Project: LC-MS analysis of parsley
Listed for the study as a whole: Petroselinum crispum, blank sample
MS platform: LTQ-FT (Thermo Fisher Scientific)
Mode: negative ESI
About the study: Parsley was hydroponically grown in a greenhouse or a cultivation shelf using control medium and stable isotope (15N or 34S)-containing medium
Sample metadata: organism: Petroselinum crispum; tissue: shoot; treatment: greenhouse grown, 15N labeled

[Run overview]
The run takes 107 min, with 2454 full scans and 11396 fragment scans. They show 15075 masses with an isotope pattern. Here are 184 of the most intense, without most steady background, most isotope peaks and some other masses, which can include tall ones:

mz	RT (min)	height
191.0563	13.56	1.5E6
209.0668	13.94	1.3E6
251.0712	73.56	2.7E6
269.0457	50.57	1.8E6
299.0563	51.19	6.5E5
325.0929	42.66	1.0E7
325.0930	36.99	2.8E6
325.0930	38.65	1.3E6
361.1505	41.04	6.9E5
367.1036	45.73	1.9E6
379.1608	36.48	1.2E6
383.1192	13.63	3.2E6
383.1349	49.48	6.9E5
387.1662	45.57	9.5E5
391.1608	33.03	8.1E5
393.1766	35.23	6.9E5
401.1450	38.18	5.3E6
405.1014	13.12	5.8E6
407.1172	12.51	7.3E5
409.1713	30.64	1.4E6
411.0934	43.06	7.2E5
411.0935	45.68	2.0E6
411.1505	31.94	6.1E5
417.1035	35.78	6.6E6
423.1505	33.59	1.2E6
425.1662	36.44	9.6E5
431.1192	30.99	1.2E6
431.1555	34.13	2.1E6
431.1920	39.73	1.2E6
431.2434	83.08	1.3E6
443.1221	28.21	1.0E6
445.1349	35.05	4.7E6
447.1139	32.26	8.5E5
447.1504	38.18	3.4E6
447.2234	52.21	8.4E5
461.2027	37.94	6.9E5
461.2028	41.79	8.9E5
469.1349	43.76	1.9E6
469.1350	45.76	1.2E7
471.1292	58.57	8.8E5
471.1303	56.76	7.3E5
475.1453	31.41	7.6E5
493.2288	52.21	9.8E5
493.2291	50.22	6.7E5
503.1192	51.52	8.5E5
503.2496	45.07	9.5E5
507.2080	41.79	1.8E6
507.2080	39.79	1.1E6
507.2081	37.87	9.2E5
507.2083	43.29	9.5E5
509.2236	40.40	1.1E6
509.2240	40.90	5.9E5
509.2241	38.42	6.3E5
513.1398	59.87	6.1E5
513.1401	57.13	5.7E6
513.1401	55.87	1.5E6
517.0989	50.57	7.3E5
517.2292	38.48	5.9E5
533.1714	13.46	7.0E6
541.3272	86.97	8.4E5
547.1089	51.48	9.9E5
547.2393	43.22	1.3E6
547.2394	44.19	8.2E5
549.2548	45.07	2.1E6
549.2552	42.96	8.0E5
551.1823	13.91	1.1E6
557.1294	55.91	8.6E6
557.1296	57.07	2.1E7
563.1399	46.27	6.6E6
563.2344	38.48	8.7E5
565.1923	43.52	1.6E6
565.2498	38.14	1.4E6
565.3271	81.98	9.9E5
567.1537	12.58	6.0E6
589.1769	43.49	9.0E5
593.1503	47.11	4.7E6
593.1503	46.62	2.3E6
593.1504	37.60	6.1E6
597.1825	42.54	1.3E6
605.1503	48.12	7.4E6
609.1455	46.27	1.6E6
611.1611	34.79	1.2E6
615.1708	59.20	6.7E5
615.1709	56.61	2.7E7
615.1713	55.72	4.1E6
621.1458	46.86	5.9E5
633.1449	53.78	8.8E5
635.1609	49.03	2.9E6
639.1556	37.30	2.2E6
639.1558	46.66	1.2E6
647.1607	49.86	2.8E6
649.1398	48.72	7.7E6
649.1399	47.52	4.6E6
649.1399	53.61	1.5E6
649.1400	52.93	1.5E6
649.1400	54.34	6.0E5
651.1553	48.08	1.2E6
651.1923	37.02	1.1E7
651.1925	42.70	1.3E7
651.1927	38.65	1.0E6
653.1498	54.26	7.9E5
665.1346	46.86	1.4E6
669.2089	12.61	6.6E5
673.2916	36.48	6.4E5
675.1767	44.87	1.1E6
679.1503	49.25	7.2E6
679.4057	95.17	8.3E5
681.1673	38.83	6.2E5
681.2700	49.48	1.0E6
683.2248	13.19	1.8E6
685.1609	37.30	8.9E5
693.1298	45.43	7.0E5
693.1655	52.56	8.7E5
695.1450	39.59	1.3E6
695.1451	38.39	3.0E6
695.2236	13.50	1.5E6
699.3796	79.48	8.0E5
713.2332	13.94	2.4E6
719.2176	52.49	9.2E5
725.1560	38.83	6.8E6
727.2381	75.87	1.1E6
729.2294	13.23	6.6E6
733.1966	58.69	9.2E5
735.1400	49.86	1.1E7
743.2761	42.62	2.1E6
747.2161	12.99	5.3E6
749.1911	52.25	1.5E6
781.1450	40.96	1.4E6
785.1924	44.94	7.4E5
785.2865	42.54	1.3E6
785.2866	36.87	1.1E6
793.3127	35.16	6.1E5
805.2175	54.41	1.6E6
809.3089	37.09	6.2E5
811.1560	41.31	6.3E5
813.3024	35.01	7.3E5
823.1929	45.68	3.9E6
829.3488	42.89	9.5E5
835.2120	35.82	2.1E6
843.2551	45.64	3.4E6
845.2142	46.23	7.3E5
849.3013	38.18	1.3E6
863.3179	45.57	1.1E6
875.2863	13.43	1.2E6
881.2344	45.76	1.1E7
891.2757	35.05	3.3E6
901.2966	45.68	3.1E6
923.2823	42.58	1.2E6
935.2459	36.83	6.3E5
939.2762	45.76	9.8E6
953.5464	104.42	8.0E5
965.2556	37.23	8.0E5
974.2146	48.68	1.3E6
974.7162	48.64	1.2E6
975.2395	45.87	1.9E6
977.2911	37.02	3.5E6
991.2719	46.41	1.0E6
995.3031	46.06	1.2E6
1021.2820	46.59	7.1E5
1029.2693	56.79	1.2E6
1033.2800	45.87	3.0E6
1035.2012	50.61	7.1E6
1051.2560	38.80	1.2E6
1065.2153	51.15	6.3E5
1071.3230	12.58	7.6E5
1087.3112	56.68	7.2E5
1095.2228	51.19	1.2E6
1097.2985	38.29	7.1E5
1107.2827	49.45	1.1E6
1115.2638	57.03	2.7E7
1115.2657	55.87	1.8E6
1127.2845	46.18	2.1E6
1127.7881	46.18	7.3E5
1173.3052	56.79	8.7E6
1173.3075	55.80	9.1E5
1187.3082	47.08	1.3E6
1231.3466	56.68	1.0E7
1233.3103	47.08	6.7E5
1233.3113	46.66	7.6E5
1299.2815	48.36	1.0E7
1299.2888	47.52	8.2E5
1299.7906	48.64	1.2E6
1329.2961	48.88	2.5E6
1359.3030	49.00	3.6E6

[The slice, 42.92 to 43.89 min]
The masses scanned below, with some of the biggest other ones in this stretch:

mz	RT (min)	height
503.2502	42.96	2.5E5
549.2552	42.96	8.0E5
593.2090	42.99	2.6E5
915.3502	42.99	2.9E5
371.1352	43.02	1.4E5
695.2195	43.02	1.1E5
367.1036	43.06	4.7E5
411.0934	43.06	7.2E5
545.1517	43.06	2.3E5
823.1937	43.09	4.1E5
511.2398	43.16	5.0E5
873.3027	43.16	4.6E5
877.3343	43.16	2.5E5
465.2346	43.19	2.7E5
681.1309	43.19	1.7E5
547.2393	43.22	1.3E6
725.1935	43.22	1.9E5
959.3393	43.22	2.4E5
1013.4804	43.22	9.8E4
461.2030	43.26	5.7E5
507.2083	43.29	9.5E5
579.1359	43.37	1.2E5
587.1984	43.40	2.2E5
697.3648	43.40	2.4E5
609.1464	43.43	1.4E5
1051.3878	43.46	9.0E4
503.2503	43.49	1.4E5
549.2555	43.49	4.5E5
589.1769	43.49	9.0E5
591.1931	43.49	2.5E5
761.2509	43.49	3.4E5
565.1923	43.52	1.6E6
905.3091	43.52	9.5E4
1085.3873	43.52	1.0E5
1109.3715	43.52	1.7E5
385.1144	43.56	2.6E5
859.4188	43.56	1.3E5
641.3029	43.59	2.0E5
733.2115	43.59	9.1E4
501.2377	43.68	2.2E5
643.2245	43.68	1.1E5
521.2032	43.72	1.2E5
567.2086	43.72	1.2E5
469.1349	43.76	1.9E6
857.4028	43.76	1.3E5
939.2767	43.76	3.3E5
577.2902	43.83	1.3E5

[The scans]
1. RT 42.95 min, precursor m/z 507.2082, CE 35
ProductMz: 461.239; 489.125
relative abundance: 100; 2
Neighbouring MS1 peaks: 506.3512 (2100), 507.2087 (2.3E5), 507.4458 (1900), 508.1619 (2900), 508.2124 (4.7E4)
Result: The ion is C22H35O13-. A better scan would help confirm this. Some main peaks are unassigned, so the spectrum may be mixed.

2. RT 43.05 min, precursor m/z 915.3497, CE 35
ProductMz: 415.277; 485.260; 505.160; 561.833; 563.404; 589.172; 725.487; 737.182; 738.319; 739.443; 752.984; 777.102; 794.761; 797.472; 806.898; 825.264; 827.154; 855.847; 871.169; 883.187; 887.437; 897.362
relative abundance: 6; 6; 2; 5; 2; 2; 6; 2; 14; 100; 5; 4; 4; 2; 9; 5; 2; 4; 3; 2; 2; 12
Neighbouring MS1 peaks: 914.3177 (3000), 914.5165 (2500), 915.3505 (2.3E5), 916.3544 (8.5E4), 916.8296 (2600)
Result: Best ion formula, uncertain: C42H59O22-. Some main peaks are unassigned, so the spectrum may be mixed.

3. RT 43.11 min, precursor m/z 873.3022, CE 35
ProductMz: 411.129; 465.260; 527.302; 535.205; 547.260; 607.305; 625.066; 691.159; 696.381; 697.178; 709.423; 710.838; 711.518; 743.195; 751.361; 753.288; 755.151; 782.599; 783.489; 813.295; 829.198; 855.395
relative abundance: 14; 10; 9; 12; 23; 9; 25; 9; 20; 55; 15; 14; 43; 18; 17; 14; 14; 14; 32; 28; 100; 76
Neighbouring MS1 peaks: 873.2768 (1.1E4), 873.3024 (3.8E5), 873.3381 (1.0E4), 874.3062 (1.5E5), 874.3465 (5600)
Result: Best ion formula, uncertain: C39H53O22-. A better scan would help confirm this. Some main peaks are unassigned, so the spectrum may be mixed.

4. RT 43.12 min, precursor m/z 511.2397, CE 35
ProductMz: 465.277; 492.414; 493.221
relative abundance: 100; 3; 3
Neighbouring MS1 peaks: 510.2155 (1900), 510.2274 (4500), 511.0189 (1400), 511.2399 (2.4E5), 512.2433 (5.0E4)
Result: Best ion formula, uncertain: C22H39O13-. Another ion of the same compound would help confirm this. Some main peaks are unassigned, so the spectrum may be mixed.

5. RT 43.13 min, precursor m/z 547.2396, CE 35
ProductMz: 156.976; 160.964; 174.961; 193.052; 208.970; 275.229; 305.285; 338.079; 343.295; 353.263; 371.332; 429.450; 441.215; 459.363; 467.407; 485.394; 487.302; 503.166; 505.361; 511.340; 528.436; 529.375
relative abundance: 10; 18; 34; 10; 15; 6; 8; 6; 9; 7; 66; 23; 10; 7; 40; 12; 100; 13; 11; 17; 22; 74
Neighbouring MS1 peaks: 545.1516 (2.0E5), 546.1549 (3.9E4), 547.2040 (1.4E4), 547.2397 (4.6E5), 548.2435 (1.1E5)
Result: Appears at about the same time as scan 4, and together they fit one molecule, C21H38O11, as [M+HCOO]- there and [M-H+CH3COONa]- here. Without that clue: Best ion formula, uncertain: C25H39O13-. Some main peaks are unassigned, so the spectrum may be mixed.

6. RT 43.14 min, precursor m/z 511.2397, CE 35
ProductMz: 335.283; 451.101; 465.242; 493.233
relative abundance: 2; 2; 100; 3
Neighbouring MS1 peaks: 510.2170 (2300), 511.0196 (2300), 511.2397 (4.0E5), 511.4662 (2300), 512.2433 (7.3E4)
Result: The ion is C22H39O13-. A better scan would help confirm this.

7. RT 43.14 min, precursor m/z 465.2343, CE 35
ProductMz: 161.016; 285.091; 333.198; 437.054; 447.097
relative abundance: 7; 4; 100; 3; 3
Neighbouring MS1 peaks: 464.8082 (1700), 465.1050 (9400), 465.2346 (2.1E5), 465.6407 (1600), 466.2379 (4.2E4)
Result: Comes out with scan 4, and the two masses fit one molecule, C21H38O11, as [M+HCOO]- there and [M-H]- here. That would make the ion C21H37O11-.

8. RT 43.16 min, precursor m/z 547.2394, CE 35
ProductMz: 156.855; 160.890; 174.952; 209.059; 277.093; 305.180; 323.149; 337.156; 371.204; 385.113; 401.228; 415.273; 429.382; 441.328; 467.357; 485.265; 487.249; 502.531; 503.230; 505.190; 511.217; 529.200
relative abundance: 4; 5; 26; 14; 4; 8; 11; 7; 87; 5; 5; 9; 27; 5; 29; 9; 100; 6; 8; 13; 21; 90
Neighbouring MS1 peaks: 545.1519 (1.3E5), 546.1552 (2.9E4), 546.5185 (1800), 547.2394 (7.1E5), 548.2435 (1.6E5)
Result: Comes out with scan 4, and together they fit one molecule, C21H38O11, as [M+HCOO]- there and [M-H+CH3COONa]- here. Going by this scan only: Best ion formula, uncertain: C25H39O13-. A better scan would help confirm this. Some main peaks are unassigned, so the spectrum may be mixed.

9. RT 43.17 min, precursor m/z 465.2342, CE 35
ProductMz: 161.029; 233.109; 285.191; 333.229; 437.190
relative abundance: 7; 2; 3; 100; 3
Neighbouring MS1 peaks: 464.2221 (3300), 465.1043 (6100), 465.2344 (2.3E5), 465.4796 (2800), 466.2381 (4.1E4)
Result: Comes out with scan 4, and together they fit one molecule, C21H38O11, as [M+HCOO]- there and [M-H]- here. So this ion is probably C21H37O11-.

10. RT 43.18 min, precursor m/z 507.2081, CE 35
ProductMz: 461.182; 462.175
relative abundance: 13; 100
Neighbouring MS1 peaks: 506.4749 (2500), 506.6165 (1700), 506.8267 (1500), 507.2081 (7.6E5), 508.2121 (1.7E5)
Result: Best ion formula, uncertain: C22H35O13-. A better scan would help confirm this. (p = 0.87)

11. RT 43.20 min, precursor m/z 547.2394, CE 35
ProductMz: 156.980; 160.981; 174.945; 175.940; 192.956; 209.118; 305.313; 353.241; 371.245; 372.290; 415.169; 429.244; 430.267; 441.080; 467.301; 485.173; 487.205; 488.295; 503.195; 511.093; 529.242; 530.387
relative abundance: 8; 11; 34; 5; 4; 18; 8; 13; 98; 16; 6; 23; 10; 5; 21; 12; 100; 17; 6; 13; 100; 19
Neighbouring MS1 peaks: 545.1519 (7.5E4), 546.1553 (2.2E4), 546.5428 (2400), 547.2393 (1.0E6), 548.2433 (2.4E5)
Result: Elutes with scan 4, and together they fit one molecule, C21H38O11, as [M+HCOO]- there and [M-H+CH3COONa]- here. Going by this scan only: Best ion formula, uncertain: C25H39O13-. A better scan would help confirm this. Some main peaks are unassigned, so the spectrum may be mixed.

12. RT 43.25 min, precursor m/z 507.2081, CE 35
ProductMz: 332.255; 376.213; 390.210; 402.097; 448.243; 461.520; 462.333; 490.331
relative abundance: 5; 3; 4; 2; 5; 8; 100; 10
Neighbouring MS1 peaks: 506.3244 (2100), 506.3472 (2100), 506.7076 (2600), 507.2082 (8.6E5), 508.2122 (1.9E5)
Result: Best ion formula, uncertain: C22H35O13-. A better scan would help confirm this. Some main peaks are unassigned, so the spectrum may be mixed.

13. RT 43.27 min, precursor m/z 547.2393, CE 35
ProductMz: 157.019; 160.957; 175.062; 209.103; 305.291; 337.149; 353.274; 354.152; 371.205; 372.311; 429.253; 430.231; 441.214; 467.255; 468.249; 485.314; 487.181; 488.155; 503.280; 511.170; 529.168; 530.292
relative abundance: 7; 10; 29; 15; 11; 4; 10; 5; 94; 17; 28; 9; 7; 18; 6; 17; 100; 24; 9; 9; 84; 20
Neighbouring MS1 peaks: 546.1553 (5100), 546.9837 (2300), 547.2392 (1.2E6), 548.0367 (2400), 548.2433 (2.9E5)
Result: Comes out with scan 4, and together they fit one molecule, C21H38O11, as [M+HCOO]- there and [M-H+CH3COONa]- here. Without that clue: Peaks explained: 487.181 C22H31O12-, 209.103 C8H17O6-, 175.062 C7H11O5-. Best ion formula, uncertain: C25H39O13-.

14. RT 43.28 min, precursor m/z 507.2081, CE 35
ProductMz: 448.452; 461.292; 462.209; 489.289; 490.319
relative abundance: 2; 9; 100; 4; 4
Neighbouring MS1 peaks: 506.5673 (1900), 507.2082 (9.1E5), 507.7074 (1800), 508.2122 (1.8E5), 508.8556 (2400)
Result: Best ion formula, uncertain: C22H35O13-. A better scan would help confirm this.

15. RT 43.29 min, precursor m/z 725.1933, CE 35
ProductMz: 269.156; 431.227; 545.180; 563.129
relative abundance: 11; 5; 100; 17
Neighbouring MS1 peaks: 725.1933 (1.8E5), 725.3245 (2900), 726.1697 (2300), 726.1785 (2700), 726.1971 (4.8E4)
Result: The ion is C32H37O19-. A better scan would help confirm this. (p = 0.94)

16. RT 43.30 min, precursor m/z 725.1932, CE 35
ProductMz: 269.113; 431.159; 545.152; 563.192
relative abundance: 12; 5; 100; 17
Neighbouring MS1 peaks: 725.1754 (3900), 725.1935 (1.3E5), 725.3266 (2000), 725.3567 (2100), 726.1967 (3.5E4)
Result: The ion is C32H37O19-. (p = 0.96)

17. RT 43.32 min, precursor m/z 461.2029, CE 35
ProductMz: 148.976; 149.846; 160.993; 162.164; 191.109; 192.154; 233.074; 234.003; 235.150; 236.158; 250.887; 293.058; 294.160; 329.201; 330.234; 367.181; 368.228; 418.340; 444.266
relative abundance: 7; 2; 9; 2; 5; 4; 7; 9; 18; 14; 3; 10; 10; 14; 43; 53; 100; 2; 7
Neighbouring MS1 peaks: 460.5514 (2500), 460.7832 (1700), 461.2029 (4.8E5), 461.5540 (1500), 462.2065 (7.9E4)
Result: Best ion formula, uncertain: C21H33O11-. Another ion of the same compound would help confirm this. Some main peaks are unassigned, so the spectrum may be mixed.

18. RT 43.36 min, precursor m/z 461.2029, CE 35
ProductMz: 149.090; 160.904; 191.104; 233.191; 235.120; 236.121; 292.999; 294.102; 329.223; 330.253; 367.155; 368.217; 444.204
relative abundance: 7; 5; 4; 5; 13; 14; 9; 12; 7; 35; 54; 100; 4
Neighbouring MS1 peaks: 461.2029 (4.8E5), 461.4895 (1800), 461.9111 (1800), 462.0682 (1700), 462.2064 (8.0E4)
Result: Best ion formula, uncertain: C21H33O11-. Another ion of the same compound would help confirm this.

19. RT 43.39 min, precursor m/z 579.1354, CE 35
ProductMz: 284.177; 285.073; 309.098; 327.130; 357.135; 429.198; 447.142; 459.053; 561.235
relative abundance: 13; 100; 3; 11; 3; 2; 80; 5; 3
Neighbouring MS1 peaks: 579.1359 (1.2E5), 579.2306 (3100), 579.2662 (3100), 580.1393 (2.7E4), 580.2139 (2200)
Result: Ranked ion formulas (unconfirmed): C18H33N2O15P2- 0.18.

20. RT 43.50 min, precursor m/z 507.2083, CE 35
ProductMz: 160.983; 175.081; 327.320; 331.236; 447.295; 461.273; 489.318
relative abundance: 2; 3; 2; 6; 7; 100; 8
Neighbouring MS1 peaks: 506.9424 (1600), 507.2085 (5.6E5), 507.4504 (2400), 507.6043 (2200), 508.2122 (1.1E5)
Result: Best ion formula, uncertain: C22H35O13-. A better scan would help confirm this. Some main peaks are unassigned, so the spectrum may be mixed.

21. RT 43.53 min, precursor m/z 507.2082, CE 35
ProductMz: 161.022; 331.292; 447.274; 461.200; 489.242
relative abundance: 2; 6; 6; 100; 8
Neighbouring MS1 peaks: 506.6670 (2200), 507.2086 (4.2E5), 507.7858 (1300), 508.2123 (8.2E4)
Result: Best ion formula, uncertain: C22H35O13-. A better scan would help confirm this.

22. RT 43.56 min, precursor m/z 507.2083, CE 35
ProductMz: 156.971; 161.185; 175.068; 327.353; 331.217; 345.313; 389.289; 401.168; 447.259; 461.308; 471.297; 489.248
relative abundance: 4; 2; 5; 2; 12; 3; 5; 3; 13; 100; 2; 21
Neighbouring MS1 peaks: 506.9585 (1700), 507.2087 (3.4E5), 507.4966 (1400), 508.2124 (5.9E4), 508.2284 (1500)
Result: Best ion formula, uncertain: C22H35O13-. A better scan would help confirm this. Some main peaks are unassigned, so the spectrum may be mixed.

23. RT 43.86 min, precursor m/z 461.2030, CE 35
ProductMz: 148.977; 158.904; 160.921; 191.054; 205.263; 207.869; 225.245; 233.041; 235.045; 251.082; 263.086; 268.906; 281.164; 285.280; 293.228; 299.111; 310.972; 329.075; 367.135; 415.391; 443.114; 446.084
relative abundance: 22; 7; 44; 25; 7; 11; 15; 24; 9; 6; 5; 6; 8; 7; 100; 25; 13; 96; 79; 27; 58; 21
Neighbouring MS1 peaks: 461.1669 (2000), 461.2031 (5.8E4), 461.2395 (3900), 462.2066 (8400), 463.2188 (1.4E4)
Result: Best ion formula, uncertain: C21H33O11-. Another ion of the same compound would help confirm this. Some main peaks are unassigned, so the spectrum may be mixed.

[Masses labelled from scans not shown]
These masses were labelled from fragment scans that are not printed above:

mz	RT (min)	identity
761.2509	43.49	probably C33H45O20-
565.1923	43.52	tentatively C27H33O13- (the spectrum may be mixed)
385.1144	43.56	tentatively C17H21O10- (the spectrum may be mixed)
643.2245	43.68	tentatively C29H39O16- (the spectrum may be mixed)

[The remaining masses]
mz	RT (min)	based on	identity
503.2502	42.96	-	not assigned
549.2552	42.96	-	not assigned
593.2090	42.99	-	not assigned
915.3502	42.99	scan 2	tentatively C42H59O22- (the spectrum may be mixed)
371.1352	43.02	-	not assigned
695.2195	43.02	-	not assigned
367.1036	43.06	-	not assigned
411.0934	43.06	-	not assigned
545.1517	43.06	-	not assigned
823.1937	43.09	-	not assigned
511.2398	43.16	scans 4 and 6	tentatively C22H39O13- (the spectrum may be mixed), which with 465.2346 fits [M+HCOO]- of C21H38O11
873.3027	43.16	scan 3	tentatively C39H53O22- (the spectrum may be mixed)
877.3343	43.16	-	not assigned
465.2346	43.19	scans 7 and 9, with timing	probably [M-H]- of the molecule that gives 511.2398 (tentatively C21H38O11)
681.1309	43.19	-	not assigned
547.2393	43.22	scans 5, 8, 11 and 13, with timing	tentatively C25H39O13- (the spectrum may be mixed), though it may just be [M-H+CH3COONa]- of the molecule that gives 511.2398 (tentatively C21H38O11)
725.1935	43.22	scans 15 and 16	probably C32H37O19-
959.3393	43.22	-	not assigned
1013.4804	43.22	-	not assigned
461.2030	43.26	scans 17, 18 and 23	tentatively C21H33O11- (the spectrum may be mixed)
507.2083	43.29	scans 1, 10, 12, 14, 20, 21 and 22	probably C22H35O13- (the spectrum may be mixed)
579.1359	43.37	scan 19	not assigned
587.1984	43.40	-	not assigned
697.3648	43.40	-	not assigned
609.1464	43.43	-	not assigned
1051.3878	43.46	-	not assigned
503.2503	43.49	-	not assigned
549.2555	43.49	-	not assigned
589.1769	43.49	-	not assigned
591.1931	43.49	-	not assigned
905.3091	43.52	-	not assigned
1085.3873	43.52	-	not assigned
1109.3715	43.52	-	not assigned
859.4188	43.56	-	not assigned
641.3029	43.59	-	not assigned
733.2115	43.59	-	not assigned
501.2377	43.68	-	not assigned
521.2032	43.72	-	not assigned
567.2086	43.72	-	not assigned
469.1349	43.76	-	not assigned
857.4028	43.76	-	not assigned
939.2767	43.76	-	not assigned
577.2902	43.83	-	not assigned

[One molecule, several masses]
- At 43.16 min, 2 masses probably come from one molecule, C21H38O11: 511.2398 [M+HCOO]- and 465.2346 [M-H]-.